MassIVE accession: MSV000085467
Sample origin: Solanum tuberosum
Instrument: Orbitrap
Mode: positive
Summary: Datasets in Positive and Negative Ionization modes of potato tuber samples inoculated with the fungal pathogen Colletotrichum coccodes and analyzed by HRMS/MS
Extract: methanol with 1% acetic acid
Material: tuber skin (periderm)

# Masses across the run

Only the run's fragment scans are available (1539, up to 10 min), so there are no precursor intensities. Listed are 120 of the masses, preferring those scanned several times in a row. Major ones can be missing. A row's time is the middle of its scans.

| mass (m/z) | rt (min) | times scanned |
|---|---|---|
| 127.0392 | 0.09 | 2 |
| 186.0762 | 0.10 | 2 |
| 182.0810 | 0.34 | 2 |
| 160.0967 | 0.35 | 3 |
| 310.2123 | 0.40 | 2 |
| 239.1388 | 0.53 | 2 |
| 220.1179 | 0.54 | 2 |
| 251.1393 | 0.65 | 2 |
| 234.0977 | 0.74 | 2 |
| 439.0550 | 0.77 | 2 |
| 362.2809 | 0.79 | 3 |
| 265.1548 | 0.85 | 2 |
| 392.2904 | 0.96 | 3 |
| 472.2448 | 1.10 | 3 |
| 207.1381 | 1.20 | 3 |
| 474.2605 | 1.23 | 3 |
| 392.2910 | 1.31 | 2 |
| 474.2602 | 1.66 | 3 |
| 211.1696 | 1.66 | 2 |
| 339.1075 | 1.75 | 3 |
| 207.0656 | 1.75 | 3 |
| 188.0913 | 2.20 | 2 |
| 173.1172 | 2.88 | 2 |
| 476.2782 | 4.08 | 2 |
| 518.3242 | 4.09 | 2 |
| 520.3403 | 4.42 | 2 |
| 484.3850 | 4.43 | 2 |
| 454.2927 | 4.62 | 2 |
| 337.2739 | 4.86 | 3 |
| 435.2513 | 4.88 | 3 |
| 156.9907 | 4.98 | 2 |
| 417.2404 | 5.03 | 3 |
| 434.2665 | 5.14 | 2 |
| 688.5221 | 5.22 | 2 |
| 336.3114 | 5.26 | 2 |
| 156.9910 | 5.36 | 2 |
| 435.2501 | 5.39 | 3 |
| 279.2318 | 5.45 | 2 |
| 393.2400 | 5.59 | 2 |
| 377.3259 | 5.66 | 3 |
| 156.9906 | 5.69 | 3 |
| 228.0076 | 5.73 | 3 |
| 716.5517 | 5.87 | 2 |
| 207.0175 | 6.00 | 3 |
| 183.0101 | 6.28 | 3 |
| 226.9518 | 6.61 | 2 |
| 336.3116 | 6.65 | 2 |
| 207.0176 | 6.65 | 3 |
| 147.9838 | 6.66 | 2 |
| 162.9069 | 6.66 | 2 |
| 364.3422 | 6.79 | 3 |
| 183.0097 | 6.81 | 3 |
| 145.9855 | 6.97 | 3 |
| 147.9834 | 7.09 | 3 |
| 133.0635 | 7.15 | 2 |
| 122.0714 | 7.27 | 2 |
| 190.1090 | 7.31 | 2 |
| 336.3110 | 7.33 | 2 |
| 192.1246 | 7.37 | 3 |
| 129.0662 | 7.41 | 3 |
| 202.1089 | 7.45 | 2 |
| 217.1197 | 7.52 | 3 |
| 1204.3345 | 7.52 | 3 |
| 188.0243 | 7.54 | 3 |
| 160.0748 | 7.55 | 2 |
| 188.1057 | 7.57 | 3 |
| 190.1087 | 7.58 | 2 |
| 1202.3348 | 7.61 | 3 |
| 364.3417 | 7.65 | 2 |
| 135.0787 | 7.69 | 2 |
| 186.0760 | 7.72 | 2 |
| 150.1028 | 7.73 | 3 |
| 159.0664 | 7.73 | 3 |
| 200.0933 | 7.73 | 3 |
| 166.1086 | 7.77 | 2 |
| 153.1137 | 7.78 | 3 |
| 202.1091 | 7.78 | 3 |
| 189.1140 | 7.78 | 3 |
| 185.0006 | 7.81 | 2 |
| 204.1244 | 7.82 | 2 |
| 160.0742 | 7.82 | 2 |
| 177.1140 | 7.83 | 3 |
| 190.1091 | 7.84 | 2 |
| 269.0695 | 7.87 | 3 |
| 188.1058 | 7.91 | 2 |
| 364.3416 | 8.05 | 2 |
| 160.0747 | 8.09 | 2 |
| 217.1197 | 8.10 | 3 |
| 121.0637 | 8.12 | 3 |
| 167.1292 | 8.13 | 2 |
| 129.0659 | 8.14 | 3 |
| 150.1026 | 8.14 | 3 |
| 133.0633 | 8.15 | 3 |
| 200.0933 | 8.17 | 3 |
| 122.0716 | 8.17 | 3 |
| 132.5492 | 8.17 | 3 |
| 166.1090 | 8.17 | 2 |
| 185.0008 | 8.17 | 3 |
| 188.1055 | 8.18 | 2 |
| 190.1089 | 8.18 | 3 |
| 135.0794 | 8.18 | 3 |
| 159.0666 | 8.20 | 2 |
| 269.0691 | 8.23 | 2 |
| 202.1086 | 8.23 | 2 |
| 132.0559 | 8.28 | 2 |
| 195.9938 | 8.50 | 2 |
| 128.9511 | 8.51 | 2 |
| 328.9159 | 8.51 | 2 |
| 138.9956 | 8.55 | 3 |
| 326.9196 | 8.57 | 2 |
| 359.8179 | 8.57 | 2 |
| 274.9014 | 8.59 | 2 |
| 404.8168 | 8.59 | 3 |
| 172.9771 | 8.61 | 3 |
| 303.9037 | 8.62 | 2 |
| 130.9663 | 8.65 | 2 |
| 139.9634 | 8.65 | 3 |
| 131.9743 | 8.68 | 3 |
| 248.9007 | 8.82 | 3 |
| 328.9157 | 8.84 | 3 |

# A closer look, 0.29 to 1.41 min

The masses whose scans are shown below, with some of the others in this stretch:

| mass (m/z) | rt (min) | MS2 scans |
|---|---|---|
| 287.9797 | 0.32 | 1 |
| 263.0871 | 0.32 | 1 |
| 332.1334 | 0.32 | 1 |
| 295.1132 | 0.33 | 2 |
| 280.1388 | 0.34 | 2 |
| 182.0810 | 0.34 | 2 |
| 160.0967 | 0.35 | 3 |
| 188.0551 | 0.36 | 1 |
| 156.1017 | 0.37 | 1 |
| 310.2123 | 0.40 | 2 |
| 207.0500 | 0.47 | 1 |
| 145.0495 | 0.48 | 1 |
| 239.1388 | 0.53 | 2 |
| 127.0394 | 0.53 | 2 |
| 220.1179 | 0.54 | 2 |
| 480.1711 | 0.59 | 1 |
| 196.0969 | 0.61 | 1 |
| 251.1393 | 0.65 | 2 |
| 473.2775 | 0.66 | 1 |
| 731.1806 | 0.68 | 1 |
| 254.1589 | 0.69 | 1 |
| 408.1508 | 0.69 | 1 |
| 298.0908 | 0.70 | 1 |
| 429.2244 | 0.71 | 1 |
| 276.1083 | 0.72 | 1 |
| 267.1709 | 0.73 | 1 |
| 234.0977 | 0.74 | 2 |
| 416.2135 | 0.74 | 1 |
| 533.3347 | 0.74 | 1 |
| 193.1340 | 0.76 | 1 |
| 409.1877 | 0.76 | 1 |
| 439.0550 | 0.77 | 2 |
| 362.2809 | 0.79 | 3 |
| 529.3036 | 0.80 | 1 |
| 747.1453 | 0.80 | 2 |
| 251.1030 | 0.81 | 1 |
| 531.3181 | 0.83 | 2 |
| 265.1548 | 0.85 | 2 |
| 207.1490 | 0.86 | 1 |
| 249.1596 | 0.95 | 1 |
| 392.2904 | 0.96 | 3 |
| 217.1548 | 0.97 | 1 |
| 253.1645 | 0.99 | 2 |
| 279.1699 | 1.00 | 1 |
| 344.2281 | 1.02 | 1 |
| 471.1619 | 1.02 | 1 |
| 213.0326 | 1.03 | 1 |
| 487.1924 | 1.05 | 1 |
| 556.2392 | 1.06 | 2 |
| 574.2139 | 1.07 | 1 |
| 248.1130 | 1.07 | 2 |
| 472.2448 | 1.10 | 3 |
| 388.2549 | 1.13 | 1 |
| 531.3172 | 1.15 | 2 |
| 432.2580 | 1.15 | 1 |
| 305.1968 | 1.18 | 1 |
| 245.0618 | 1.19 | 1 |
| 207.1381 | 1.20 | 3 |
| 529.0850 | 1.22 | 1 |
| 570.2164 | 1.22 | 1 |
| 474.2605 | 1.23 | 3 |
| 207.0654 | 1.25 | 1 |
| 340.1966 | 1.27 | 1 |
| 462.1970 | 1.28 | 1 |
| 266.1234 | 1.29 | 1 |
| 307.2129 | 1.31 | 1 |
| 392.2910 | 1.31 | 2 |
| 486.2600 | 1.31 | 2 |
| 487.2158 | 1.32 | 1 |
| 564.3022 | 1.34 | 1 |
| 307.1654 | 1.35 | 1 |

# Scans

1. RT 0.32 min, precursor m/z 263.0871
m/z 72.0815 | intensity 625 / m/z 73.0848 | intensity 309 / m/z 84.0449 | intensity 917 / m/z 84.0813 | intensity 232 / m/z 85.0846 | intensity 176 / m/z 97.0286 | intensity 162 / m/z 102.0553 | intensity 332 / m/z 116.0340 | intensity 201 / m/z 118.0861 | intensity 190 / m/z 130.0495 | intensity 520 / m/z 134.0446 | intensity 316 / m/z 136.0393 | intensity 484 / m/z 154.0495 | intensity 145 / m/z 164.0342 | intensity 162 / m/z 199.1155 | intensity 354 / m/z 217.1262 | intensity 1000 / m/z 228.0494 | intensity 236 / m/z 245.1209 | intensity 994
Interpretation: Neutral losses: H2O + NH3 to 228.0494, C5H7NO3 to 134.0446. Low-mass fragments fit 130.0495 C5H8NO3+, 118.0861 C5H12NO2+, 116.0340 C4H6NO3+, 102.0553 C4H8NO2+, 84.0813 C5H10N+, 84.0449 C4H6NO+, 72.0815 C4H10N+. Commonly read as 84.0813 (lysine or pipecolate immonium), 84.0449 (glutamate or glutamine fragment), though other structures fit.

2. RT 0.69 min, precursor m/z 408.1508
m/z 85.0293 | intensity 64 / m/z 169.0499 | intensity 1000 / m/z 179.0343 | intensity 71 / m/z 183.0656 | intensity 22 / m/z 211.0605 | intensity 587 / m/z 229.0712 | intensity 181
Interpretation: Ion C16H26NO11+, likely [M+NH4]+ of C16H22O11; structure open.
Fragment ions:
  229.0712 = C10H13O6+
  211.0605 = C10H11O5+
  179.0343 = C9H7O4+
  169.0499 = C8H9O4+
  85.0293 = C4H5O2+

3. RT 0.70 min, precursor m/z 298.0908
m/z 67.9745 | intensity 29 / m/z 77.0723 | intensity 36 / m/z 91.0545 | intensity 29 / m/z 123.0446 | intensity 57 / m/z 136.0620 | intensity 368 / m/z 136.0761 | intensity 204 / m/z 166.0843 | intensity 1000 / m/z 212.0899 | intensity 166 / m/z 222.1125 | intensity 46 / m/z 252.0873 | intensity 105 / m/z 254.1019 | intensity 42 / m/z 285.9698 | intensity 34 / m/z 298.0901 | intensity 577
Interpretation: Ion formula probably C11H17NNaO7+.
Fragment ions:
  298.0901 = C11H17NNaO7+ (precursor)
  254.1019 = C10H17NNaO5+ (CO2 lost)
  212.0899 = C8H15NNaO4+ (C3H2O3 lost)
  166.0843 = C7H13NNaO2+
  136.0761 = C8H10NO+
  123.0446 = C7H7O2+

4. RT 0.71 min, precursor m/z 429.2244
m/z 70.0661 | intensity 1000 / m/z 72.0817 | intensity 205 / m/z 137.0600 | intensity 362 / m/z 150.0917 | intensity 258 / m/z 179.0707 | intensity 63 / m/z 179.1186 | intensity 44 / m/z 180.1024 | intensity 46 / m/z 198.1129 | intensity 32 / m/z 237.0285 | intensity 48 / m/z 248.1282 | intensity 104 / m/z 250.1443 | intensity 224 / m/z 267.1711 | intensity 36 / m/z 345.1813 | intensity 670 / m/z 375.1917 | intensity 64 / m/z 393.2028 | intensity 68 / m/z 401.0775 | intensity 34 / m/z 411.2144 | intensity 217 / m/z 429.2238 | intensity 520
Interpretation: Ion C20H33N2O8+, likely [M+H]+ of C20H32N2O8; structure open.
Chance of each structure for C20H32N2O8 [M+H]+:
  COc1cc(CCC(=O)NCCCCNCC(=O)C(O)C(O)C(O)CO)ccc1O (in silico) (0.22)
  none of these (0.78)
Fragment ions:
  429.2238 = C20H33N2O8+ (precursor)
  411.2144 = C20H31N2O7+ (H2O lost)
  393.2028 = C20H29N2O6+ (2 H2O lost)
  375.1917 = C20H27N2O5+ (3 H2O lost)
  345.1813 = C19H25N2O4+
  250.1443 = C14H20NO3+
  248.1282 = C14H18NO3+
  180.1024 = C10H14NO2+
  179.1186 = C10H15N2O+
  179.0707 = C10H11O3+
  150.0917 = C9H12NO+
  137.0600 = C8H9O2+
  72.0817 = C4H10N+
  70.0661 = C4H8N+

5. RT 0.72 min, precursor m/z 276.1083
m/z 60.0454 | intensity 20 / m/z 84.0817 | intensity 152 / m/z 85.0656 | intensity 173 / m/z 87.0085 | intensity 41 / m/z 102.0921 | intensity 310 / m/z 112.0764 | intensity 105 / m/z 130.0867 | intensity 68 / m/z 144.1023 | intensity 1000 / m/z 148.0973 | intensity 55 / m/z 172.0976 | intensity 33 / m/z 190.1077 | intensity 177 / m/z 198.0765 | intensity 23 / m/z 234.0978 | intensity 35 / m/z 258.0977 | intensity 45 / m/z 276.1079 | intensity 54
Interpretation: Ion formula C11H18NO7+; adduct and structure open.
Fragment ions:
  276.1079 = C11H18NO7+ (precursor)
  258.0977 = C11H16NO6+ (H2O lost)
  190.1077 = C8H16NO4+ (C3H2O3 lost)
  148.0973 = C6H14NO3+
  144.1023 = C7H14NO2+
  130.0867 = C6H12NO2+
  112.0764 = C6H10NO+
  102.0921 = C5H12NO+
  87.0085 = C3H3O3+
  85.0656 = C5H9O+
  84.0817 = C5H10N+

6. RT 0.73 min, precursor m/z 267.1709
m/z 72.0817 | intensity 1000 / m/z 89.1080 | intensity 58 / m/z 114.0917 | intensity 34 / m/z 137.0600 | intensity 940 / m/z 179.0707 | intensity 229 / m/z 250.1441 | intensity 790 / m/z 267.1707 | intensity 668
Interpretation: Ion formula C14H23N2O3+; adduct and structure open.
Fragment ions:
  267.1707 = C14H23N2O3+ (precursor)
  250.1441 = C14H20NO3+ (NH3 lost)
  179.0707 = C10H11O3+ (C4H12N2 lost)
  137.0600 = C8H9O2+
  89.1080 = C4H13N2+
  72.0817 = C4H10N+

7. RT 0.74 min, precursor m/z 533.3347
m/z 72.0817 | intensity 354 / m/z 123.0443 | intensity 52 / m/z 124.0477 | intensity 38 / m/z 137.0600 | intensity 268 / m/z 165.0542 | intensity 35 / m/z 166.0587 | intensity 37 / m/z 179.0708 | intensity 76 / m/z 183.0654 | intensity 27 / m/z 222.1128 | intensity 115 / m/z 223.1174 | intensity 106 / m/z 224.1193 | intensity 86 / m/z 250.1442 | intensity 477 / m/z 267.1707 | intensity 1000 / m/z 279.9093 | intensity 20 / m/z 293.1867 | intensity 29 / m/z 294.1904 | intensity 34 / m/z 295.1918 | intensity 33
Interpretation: Ion formula C28H45N4O6+; adduct and structure open.
Fragment ions:
  267.1707 = C14H23N2O3+
  250.1442 = C14H20NO3+
  224.1193 = C14H14N3+
  223.1174 = C9H19O6+
  222.1128 = C12H16NO3+
  179.0708 = C10H11O3+
  137.0600 = C8H9O2+
  123.0443 = C7H7O2+
  72.0817 = C4H10N+

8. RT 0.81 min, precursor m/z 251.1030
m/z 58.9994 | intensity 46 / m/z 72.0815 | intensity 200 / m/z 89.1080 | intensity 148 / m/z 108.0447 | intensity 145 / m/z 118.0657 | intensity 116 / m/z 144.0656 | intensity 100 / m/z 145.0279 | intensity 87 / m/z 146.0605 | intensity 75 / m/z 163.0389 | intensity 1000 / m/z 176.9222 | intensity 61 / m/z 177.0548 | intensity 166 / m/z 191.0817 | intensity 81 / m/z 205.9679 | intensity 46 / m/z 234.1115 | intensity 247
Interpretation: Ion formula probably C12H15N2O4+.
Fragment ions:
  191.0817 = C10H11N2O2+ (C2H4O2 lost)
  177.0548 = C10H9O3+ (C2H6N2O lost)
  163.0389 = C9H7O3+ (C3H8N2O lost)
  146.0605 = C9H8NO+
  145.0279 = C9H5O2+
  144.0656 = C6H10NO3+
  118.0657 = C8H8N+
  108.0447 = C6H6NO+
  72.0815 = C4H10N+

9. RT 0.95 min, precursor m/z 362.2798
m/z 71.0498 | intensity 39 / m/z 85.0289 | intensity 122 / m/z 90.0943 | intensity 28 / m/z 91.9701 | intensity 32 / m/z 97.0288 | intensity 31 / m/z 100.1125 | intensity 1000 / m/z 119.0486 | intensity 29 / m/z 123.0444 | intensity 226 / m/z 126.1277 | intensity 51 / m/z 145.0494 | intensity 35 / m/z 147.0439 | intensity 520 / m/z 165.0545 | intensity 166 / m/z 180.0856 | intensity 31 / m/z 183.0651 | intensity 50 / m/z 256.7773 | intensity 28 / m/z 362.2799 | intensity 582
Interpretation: Ion C21H36N3O2+, likely [M+H]+ of C21H35N3O2; structure open. Likely class: Cinnamic acids and derivatives.
Chance of each structure for C21H35N3O2 [M+H]+:
  CN(C)CCCCN(CCCCN(C)C)C(=O)C=Cc1ccc(O)cc1 (in silico) (0.23)
  none of these (0.77)
Fragment ions:
  362.2799 = C21H36N3O2+ (precursor)
  165.0545 = C7H7N3O2+•
  147.0439 = C9H7O2+
  126.1277 = C8H16N+
  123.0444 = C7H7O2+
  100.1125 = C6H14N+
  85.0289 = C4H5O2+

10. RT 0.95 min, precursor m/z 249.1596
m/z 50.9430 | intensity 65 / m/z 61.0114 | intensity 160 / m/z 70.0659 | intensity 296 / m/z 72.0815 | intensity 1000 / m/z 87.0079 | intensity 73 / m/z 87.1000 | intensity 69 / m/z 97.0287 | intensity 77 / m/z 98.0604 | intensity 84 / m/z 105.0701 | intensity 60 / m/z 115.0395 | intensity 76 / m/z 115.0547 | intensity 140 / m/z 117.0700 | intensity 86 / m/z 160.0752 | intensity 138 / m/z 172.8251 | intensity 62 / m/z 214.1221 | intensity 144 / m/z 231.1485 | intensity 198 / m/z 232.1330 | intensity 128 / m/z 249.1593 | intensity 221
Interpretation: Ion C14H21N2O2+, likely [M+H]+ of C14H20N2O2; structure open.
Fragment ions:
  249.1593 = C14H21N2O2+ (precursor)
  232.1330 = C14H18NO2+ (NH3 lost)
  231.1485 = C14H19N2O+ (H2O lost)
  214.1221 = C14H16NO+ (H2O + NH3 lost)
  160.0752 = C10H10NO+ (C4H11NO lost)
  117.0700 = C9H9+
  115.0547 = C9H7+
  105.0701 = C8H9+
  98.0604 = C5H8NO+
  97.0287 = C5H5O2+
  72.0815 = C4H10N+
  70.0659 = C4H8N+

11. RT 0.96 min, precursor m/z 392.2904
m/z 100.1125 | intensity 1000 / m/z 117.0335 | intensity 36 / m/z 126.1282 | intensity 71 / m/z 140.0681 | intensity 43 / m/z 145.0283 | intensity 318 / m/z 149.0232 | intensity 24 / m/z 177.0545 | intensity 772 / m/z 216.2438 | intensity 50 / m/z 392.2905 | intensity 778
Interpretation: Ion C22H38N3O3+, likely [M+H]+ of C22H37N3O3; structure open.
Chance of each structure for C22H37N3O3 [M+H]+:
  COc1cc(C=CC(=O)N(CCCCN(C)C)CCCCN(C)C)ccc1O (in silico) (0.21)
  none of these (0.79)
Fragment ions:
  392.2905 = C22H38N3O3+ (precursor)
  216.2438 = C12H30N3+
  177.0545 = C10H9O3+
  145.0283 = C9H5O2+
  126.1282 = C8H16N+
  100.1125 = C6H14N+

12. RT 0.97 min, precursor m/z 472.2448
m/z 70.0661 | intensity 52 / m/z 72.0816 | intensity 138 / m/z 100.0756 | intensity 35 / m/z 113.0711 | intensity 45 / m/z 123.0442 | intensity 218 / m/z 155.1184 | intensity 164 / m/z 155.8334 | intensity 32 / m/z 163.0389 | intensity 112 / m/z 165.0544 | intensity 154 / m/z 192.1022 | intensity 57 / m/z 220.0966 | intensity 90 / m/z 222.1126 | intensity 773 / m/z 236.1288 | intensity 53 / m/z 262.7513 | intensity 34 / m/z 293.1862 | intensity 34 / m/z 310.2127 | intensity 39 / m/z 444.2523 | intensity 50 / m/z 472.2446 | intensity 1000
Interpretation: Ion C25H34N3O6+, likely [M+H]+ of C25H33N3O6; structure open.
Chance of each structure for C25H33N3O6 [M+H]+:
  O=C(C=Cc1ccc(O)c(O)c1)NCCCNCCCCNC(=O)CCc1ccc(O)c(O)c1 (0.49)
  NCCCNCCCCN(C(=O)C=Cc1ccc(O)c(O)c1)C(=O)CCc1ccc(O)c(O)c1 (0.05)
  O=C1CCc2cc(O)c(O)cc2C(c2ccc(O)c(O)c2)CC(=O)NCCCCNCCCN1 (0.04)
  none of these (0.42)
Fragment ions:
  472.2446 = C25H34N3O6+ (precursor)
  444.2523 = C24H34N3O5+ (CO lost)
  310.2127 = C16H28N3O3+
  293.1862 = C16H25N2O3+
  236.1288 = C13H18NO3+
  222.1126 = C12H16NO3+
  220.0966 = C12H14NO3+
  192.1022 = C11H14NO2+
  165.0544 = C9H9O3+
  163.0389 = C9H7O3+
  155.1184 = C8H15N2O+
  123.0442 = C7H7O2+
  113.0711 = C5H9N2O+
  100.0756 = C5H10NO+
  72.0816 = C4H10N+
  70.0661 = C4H8N+

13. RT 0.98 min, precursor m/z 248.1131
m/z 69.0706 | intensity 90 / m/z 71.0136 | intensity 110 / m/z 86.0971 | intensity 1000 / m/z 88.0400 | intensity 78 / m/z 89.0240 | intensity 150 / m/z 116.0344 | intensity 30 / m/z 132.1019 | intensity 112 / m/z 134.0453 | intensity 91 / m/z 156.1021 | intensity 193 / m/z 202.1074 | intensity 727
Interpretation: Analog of 2-(3-carboxypropanoylamino)-3-methylpentanoic acid (CCC(C)C(N=C(O)CCC(=O)O)C(=O)O); mass difference +15.9949, +O. 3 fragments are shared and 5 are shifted. Formula C10H17NO6, [M+H]+. The link is tentative.
Fragment ions:
  202.1074 = C9H16NO4+ (CH2O2 lost)
  134.0453 = C4H8NO4+
  132.1019 = C6H14NO2+
  116.0344 = C4H6NO3+
  89.0240 = C3H5O3+
  88.0400 = C3H6NO2+
  86.0971 = C5H12N+
  71.0136 = C3H3O2+
  69.0706 = C5H9+

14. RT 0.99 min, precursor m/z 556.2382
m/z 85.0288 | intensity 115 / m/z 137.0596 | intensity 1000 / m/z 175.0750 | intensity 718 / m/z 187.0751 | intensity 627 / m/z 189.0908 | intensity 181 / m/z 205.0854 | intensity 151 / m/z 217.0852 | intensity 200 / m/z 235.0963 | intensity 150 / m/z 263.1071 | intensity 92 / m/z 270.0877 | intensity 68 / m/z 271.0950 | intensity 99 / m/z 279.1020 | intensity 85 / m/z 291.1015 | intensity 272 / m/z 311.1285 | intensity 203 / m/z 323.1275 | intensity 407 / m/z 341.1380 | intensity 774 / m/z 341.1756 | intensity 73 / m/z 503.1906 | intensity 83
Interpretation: COc1cc(C(O)C2COC(c3ccc(OC4OC(CO)C(O)C(O)C4O)c(OC)c3)C2CO)ccc1O or a close isomer (C26H34O12, [M+NH4]+). Likely class: Lignan glycosides.
Chance of each structure for C26H34O12 [M+NH4]+:
  olivil 4-O-glucopyranoside, COc1cc(CC2(O)COC(c3ccc(OC4OC(CO)C(O)C(O)C4O)c(OC)c3)C2CO)ccc1O (0.08)
  COc1cc(C(O)C2COC(c3ccc(OC4OC(CO)C(O)C(O)C4O)c(OC)c3)C2CO)ccc1O (0.08)
  Olivil 4'-O-glucoside, COc1cc(C2OCC(O)(Cc3ccc(OC4OC(CO)C(O)C(O)C4O)c(OC)c3)C2CO)ccc1O (0.06)
  COc1cc2c(cc1O)CC(O)(CO)C(CO)C2c1ccc(OC2OC(CO)C(O)C(O)C2O)c(OC)c1 (0.05)
  Tanegoside (Not validated), COc1cc(C2OCC(C(OC3OC(CO)C(O)C(O)C3O)c3ccc(O)c(OC)c3)C2CO)ccc1O (0.04)
  none of these (0.69)
Fragment ions:
  503.1906 = C26H31O10+ (2 H2O + NH3 lost)
  341.1756 = C21H25O4+
  291.1015 = C19H15O3+
  279.1020 = C18H15O3+
  263.1071 = C18H15O2+
  235.0963 = C13H15O4+
  217.0852 = C13H13O3+
  205.0854 = C12H13O3+
  189.0908 = C12H13O2+
  187.0751 = C12H11O2+
  175.0750 = C11H11O2+
  137.0596 = C8H9O2+
  85.0288 = C4H5O2+

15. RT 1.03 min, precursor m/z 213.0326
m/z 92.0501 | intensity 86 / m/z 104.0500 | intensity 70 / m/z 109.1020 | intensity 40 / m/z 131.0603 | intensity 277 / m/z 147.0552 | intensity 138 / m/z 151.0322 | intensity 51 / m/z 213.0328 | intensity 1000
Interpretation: Ion C8H9N2O3S+, likely [M+H]+ of C8H8N2O3S; structure open.
Chance of each structure for C8H8N2O3S [M+H]+:
  6-methyl-1H-benzimidazole-2-sulfonic acid, Cc1ccc2nc(S(=O)(=O)O)[nH]c2c1 (0.21)
  4-methyl-1H-benzimidazole-2-sulfonic acid, Cc1cccc2[nH]c(S(=O)(=O)O)nc12 (0.07)
  none of these (0.72)
Fragment ions:
  213.0328 = C8H9N2O3S+ (precursor)
  151.0322 = C7H7N2S+ (CH2O3 lost)
  147.0552 = C8H7N2O+ (H2O2S lost)
  131.0603 = C8H7N2+ (H2O3S lost)
  104.0500 = C7H6N+
  92.0501 = C6H6N+

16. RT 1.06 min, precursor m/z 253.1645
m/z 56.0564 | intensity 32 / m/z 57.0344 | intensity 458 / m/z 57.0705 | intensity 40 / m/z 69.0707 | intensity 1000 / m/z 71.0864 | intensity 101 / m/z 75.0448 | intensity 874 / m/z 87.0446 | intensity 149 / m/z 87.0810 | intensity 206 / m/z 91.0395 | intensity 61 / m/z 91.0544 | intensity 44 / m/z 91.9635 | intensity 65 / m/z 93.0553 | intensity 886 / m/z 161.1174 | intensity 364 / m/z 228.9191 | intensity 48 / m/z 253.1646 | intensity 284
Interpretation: Ion C11H25O6+, likely [M+H]+ of C11H24O6; structure open.
Chance of each structure for C11H24O6 [M+H]+:
  CC(C)(COCC(O)CO)COCC(O)CO (0.18)
  3-[5-(2,3-dihydroxypropoxy)pentoxy]propane-1,2-diol, OCC(O)COCCCCCOCC(O)CO (0.13)
  3-[2-(2,3-dihydroxypropoxymethyl)butoxy]propane-1,2-diol, CCC(COCC(O)CO)COCC(O)CO (0.07)
  none of these (0.62)
Fragment ions:
  253.1646 = C11H25O6+ (precursor)
  161.1174 = C8H17O3+ (C3H8O3 lost)
  93.0553 = C3H9O3+
  91.0544 = C7H7+
  91.0395 = C3H7O3+
  87.0810 = C5H11O+
  87.0446 = C4H7O2+
  75.0448 = C3H7O2+
  71.0864 = C5H11+
  69.0707 = C5H9+
  57.0705 = C4H9+
  57.0344 = C3H5O+

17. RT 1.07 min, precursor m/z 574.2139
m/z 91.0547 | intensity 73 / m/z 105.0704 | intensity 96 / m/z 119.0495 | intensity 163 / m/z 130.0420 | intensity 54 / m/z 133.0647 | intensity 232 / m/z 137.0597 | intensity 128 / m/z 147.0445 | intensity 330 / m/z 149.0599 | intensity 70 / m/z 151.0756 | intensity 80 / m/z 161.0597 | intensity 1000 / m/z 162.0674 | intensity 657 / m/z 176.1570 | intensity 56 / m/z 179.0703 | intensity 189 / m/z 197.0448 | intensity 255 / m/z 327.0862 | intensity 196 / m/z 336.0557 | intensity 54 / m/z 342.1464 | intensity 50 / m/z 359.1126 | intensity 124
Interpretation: Ion C25H36NO14+, likely [M+NH4]+ of C25H32O14; structure open.
Fragment ions:
  336.0557 = C11H14NO11+
  197.0448 = C9H9O5+
  179.0703 = C10H11O3+
  162.0674 = C10H10O2+•
  161.0597 = C10H9O2+
  151.0756 = C9H11O2+
  149.0599 = C9H9O2+
  147.0445 = C9H7O2+
  137.0597 = C8H9O2+
  133.0647 = C9H9O+
  119.0495 = C8H7O+
  105.0704 = C8H9+
  91.0547 = C7H7+

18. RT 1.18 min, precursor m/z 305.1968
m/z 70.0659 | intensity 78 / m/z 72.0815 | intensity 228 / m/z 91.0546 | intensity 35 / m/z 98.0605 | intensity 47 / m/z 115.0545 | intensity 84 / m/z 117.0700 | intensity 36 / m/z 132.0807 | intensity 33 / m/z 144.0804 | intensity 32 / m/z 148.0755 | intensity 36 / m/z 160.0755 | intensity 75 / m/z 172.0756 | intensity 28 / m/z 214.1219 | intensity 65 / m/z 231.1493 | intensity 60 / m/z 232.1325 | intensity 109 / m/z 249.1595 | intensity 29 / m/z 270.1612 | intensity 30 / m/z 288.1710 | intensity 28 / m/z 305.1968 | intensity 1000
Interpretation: Ion formula probably C16H25N4O2+.
Fragment ions:
  305.1968 = C16H25N4O2+ (precursor)
  288.1710 = C16H22N3O2+ (NH3 lost)
  270.1612 = C16H20N3O+ (H2O + NH3 lost)
  249.1595 = C14H21N2O2+ (C2H4N2 lost)
  231.1493 = C14H19N2O+ (C2H6N2O lost)
  172.0756 = C11H10NO+
  160.0755 = C10H10NO+
  148.0755 = C9H10NO+
  144.0804 = C10H10N+
  132.0807 = C9H10N+
  117.0700 = C9H9+
  115.0545 = C9H7+
  98.0605 = C5H8NO+
  91.0546 = C7H7+
  72.0815 = C4H10N+
  70.0659 = C4H8N+

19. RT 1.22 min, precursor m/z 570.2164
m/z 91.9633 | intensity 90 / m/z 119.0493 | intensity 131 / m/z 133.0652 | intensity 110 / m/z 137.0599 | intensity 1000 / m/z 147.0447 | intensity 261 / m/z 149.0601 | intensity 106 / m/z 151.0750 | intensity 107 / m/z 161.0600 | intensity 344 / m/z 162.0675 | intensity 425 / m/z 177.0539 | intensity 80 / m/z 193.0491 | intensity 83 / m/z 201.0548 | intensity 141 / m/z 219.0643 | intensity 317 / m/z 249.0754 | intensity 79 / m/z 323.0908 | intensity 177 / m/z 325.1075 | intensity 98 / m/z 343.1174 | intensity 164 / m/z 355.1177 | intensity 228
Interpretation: Ion C26H36NO13+, likely [M+NH4]+ of C26H32O13; structure open.
Chance of each structure for C26H32O13 [M+NH4]+:
  COc1cc(C=CC(=O)O)ccc1OC(CO)C(O)c1ccc(OC2OC(CO)C(O)C(O)C2O)c(OC)c1 (0.08)
  COc1cc(C(OC2OC(CO)C(O)C(O)C2O)C(CO)Oc2ccc(C=CC(=O)O)cc2OC)ccc1O (in silico) (0.05)
  none of these (0.87)
Fragment ions:
  343.1174 = C19H19O6+
  249.0754 = C13H13O5+
  219.0643 = C12H11O4+
  201.0548 = C12H9O3+
  193.0491 = C10H9O4+
  177.0539 = C10H9O3+
  162.0675 = C10H10O2+•
  161.0600 = C10H9O2+
  151.0750 = C9H11O2+
  149.0601 = C9H9O2+
  147.0447 = C9H7O2+
  137.0599 = C8H9O2+
  133.0652 = C9H9O+
  119.0493 = C8H7O+

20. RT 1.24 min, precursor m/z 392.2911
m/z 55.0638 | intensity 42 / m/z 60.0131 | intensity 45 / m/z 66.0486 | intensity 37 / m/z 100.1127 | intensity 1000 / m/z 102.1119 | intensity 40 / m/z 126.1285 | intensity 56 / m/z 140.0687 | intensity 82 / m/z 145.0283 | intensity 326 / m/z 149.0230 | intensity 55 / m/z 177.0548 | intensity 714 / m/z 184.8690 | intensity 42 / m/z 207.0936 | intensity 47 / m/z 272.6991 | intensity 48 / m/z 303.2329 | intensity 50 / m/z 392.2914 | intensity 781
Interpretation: Ion C22H38N3O3+, likely [M+H]+ of C22H37N3O3; structure open.
Chance of each structure for C22H37N3O3 [M+H]+:
  COc1cc(C=CC(=O)N(CCCCN(C)C)CCCCN(C)C)ccc1O (in silico) (0.21)
  none of these (0.79)
Fragment ions:
  392.2914 = C22H38N3O3+ (precursor)
  303.2329 = C20H31O2+ (C2H7N3O lost)
  177.0548 = C10H9O3+
  149.0230 = C8H5O3+
  145.0283 = C9H5O2+
  126.1285 = C8H16N+
  100.1127 = C6H14N+

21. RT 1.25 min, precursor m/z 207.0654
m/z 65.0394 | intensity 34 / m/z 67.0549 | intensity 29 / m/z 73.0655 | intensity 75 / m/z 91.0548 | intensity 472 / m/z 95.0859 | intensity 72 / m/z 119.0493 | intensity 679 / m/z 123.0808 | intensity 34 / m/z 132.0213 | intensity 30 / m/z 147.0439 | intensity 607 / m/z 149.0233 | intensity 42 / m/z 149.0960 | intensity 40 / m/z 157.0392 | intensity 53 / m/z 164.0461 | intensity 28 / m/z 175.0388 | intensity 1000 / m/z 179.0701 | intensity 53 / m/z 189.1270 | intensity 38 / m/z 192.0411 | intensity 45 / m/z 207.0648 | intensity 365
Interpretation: [M+H-H2O]+ of Sinapic acid (C11H12O5); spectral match. c1(OC)cc(C=CC(=O)O)cc(OC)c1O.
Fragment ions:
  207.0648 = C11H11O4+ (precursor)
  179.0701 = C10H11O3+ (CO lost)
  175.0388 = C10H7O3+ (CH4O lost)
  149.0233 = C8H5O3+ (C3H6O lost)
  147.0439 = C9H7O2+ coumaroyl acylium
  119.0493 = C8H7O+ (C3H4O3 lost)
  91.0548 = C7H7+ benzyl/tropylium

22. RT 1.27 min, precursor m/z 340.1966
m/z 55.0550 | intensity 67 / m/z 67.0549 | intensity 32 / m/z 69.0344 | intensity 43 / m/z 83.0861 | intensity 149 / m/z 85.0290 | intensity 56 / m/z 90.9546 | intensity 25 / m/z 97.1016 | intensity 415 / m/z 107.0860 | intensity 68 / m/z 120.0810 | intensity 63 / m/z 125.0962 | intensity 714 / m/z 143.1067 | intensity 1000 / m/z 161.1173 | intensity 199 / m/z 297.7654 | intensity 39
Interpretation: Ion C14H30NO8+, likely [M+NH4]+ of C14H26O8; structure open.
Fragment ions:
  161.1173 = C8H17O3+
  143.1067 = C8H15O2+
  125.0962 = C8H13O+
  107.0860 = C8H11+
  97.1016 = C7H13+
  85.0290 = C4H5O2+
  83.0861 = C6H11+
  69.0344 = C4H5O+
  55.0550 = C4H7+

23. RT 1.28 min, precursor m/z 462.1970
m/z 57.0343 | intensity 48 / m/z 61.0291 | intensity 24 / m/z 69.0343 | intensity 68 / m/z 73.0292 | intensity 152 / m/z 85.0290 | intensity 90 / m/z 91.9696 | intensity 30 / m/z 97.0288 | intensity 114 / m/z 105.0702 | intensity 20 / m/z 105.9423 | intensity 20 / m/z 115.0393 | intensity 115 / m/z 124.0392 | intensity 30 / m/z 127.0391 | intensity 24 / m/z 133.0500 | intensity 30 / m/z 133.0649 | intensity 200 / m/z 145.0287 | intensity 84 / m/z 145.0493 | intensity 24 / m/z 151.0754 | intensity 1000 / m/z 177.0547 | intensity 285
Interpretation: Ion C20H32NO11+, likely [M+NH4]+ of C20H28O11; structure open.
Chance of each structure for C20H28O11 [M+NH4]+:
  CC(=O)c1c(C)cccc1OC1OC(COC2OCC(O)C(O)C2O)C(O)C(O)C1O (0.21)
  C=CCc1ccc(O)c(OC2OC(COC3OCC(O)C(O)C3O)C(O)C(O)C2O)c1 (0.10)
  CCC(=O)c1ccc(OC2OC(COC3OCC(O)C(O)C3O)C(O)C(O)C2O)cc1 (0.06)
  none of these (0.63)
Fragment ions:
  177.0547 = C10H9O3+
  151.0754 = C9H11O2+
  145.0287 = C9H5O2+
  133.0649 = C9H9O+
  115.0393 = C5H7O3+
  97.0288 = C5H5O2+
  85.0290 = C4H5O2+
  73.0292 = C3H5O2+
  69.0343 = C4H5O+
  57.0343 = C3H5O+

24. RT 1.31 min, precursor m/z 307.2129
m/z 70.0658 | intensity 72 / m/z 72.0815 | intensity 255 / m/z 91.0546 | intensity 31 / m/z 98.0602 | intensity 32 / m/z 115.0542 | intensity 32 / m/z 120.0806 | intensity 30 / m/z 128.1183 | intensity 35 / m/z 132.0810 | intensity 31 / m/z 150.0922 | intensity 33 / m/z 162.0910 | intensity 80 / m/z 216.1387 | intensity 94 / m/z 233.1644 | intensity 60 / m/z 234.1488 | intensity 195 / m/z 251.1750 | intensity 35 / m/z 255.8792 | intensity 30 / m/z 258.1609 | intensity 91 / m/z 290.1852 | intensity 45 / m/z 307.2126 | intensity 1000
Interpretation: Best formula C16H26N4O2 as [M+H]+; not identified further.
Fragment ions:
  307.2126 = C16H27N4O2+ (precursor)
  290.1852 = C16H24N3O2+ (NH3 lost)
  258.1609 = C15H20N3O+
  251.1750 = C14H23N2O2+ (C2H4N2 lost)
  234.1488 = C14H20NO2+ (C2H7N3 lost)
  233.1644 = C14H21N2O+ (C2H6N2O lost)
  216.1387 = C14H18NO+ (C2H9N3O lost)
  162.0910 = C10H12NO+
  150.0922 = C9H12NO+
  132.0810 = C9H10N+
  128.1183 = C6H14N3+
  120.0806 = C8H10N+
  115.0542 = C9H7+
  98.0602 = C5H8NO+
  91.0546 = C7H7+
  72.0815 = C4H10N+
  70.0658 = C4H8N+

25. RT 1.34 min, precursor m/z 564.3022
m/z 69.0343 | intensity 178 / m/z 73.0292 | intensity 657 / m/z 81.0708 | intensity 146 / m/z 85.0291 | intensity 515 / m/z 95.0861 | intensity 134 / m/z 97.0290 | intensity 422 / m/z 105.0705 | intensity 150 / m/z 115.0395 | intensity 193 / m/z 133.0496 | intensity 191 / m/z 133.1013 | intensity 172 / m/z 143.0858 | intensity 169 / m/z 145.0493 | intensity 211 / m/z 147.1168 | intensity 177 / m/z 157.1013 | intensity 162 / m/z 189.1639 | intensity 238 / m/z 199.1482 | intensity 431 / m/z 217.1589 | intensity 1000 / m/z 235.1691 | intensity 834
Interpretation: Ion C26H46NO12+, likely [M+NH4]+ of C26H42O12; structure open.
Fragment ions:
  235.1691 = C15H23O2+
  217.1589 = C15H21O+
  199.1482 = C15H19+
  189.1639 = C14H21+
  157.1013 = C12H13+
  147.1168 = C11H15+
  145.0493 = C6H9O4+
  143.0858 = C11H11+
  133.1013 = C10H13+
  133.0496 = C5H9O4+
  115.0395 = C5H7O3+
  105.0705 = C8H9+
  97.0290 = C5H5O2+
  95.0861 = C7H11+
  85.0291 = C4H5O2+
  81.0708 = C6H9+
  73.0292 = C3H5O2+
  69.0343 = C4H5O+

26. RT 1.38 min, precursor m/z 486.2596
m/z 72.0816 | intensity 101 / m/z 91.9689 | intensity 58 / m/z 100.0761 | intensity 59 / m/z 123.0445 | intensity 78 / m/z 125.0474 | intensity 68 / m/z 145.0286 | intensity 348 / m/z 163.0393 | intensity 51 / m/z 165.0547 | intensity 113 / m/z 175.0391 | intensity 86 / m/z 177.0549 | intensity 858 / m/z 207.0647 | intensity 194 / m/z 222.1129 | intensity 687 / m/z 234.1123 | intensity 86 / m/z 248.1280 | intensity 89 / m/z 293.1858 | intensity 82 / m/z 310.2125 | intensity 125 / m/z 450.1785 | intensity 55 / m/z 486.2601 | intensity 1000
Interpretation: Ion C26H36N3O6+, likely [M+H]+ of C26H35N3O6; structure open. Likely class: Phenols.
Chance of each structure for C26H35N3O6 [M+H]+:
  COc1cc(C=CC(=O)NCCCCNCCCNC(=O)CCc2ccc(O)c(O)c2)ccc1O (in silico) (0.17)
  COc1cc(C=CC(=O)NCCCNCCCCNC(=O)CCc2ccc(O)c(O)c2)ccc1O (in silico) (0.06)
  none of these (0.77)
Fragment ions:
  486.2601 = C26H36N3O6+ (precursor)
  310.2125 = C16H28N3O3+
  293.1858 = C16H25N2O3+
  248.1280 = C14H18NO3+
  234.1123 = C13H16NO3+
  222.1129 = C12H16NO3+
  207.0647 = C11H11O4+
  177.0549 = C10H9O3+
  175.0391 = C10H7O3+
  165.0547 = C9H9O3+
  163.0393 = C9H7O3+
  145.0286 = C9H5O2+
  123.0445 = C7H7O2+
  100.0761 = C5H10NO+
  72.0816 = C4H10N+

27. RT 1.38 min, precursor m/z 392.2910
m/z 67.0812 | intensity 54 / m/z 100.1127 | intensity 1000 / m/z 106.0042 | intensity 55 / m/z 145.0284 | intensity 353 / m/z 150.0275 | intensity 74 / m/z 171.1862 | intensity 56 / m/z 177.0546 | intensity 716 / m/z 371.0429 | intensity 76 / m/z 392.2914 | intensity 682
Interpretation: Ion C22H38N3O3+, likely [M+H]+ of C22H37N3O3; structure open.
Chance of each structure for C22H37N3O3 [M+H]+:
  COc1cc(C=CC(=O)N(CCCCN(C)C)CCCCN(C)C)ccc1O (in silico) (0.21)
  none of these (0.79)
Fragment ions:
  392.2914 = C22H38N3O3+ (precursor)
  177.0546 = C10H9O3+
  171.1862 = C10H23N2+
  145.0284 = C9H5O2+
  106.0042 = C4N3O+
  100.1127 = C6H14N+

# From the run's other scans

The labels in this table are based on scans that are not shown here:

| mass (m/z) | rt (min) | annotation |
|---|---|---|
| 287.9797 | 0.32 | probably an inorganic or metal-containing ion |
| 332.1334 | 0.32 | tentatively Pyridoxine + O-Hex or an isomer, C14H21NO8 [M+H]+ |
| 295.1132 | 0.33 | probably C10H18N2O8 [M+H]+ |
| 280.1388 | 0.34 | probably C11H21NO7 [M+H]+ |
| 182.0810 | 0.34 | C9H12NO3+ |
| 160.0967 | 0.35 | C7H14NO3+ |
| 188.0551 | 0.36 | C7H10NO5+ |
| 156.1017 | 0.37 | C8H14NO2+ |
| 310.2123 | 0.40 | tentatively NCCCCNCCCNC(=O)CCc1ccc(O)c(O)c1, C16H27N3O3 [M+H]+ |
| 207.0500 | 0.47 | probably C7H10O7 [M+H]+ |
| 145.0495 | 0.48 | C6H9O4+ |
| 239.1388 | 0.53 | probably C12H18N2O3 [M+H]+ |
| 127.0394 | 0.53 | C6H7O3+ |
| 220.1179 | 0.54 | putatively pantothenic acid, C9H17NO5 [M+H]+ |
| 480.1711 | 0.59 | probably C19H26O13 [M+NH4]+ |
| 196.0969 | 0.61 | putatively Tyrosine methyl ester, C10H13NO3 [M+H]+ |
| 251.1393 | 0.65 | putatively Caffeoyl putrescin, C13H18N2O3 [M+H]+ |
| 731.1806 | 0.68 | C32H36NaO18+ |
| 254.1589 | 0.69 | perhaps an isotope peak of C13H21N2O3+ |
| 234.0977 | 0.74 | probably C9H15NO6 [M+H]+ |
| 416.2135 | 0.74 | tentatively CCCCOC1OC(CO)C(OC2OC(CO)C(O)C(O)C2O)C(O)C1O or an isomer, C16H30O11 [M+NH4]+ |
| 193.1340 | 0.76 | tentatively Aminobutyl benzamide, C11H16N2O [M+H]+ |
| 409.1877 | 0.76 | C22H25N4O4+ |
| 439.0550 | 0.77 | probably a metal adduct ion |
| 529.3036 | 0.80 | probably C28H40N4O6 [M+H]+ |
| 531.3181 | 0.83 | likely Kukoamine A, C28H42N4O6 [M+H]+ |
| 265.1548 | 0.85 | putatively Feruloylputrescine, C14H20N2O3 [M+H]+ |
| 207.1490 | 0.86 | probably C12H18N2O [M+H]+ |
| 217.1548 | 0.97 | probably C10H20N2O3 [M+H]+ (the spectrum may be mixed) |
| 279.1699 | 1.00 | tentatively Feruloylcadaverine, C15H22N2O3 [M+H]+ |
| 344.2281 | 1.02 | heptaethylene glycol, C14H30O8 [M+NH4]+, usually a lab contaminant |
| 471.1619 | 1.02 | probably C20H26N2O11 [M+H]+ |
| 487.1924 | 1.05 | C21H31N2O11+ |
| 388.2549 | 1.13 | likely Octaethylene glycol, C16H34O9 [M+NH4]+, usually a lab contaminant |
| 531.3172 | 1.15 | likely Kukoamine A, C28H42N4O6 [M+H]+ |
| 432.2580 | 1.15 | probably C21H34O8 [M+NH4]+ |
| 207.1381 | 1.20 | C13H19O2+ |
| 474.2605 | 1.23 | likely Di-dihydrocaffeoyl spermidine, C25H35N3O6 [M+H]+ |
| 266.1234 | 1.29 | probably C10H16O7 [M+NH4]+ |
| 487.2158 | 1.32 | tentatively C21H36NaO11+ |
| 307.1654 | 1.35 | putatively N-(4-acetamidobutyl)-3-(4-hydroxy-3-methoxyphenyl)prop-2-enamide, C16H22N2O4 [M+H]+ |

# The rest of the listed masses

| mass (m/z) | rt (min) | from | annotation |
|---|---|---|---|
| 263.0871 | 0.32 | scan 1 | not assigned |
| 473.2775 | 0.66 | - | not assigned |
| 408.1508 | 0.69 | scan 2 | probably C16H22O11 [M+NH4]+ |
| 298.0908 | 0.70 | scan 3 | tentatively C11H17NNaO7+ |
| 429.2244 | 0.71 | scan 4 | probably C20H32N2O8 [M+H]+ |
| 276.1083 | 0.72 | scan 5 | C11H18NO7+ |
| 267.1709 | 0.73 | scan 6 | C14H23N2O3+ |
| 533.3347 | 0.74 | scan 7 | C28H45N4O6+ |
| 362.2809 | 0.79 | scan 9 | probably C21H35N3O2 [M+H]+ |
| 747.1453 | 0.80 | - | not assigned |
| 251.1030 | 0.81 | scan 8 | tentatively C12H15N2O4+ |
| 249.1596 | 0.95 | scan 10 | probably C14H20N2O2 [M+H]+ |
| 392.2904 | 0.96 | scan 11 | probably C22H37N3O3 [M+H]+ |
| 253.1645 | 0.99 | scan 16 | probably C11H24O6 [M+H]+ |
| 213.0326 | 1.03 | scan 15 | probably C8H8N2O3S [M+H]+ |
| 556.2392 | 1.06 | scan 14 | COc1cc(C(O)C2COC(c3ccc(OC4OC(CO)C(O)C(O)C4O)c(OC)c3)C2CO)ccc1O or an isomer, C26H34O12 [M+NH4]+ |
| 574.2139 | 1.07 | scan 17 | probably C25H32O14 [M+NH4]+ |
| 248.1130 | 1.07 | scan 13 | probably C10H17NO6 [M+H]+ |
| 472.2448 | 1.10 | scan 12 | probably C25H33N3O6 [M+H]+ |
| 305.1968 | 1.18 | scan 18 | tentatively C16H25N4O2+ |
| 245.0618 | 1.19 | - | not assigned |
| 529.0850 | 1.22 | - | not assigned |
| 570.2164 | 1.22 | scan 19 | probably C26H32O13 [M+NH4]+ |
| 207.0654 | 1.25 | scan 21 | putatively Sinapic acid, C11H12O5 [M+H-H2O]+ |
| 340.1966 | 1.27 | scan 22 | probably C14H26O8 [M+NH4]+ |
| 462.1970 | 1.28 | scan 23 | probably C20H28O11 [M+NH4]+ |
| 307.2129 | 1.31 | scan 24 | probably C16H26N4O2 [M+H]+ |
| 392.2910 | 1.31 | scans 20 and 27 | probably C22H37N3O3 [M+H]+ |
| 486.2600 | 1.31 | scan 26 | probably C26H35N3O6 [M+H]+ |
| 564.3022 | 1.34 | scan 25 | probably C26H42O12 [M+NH4]+ |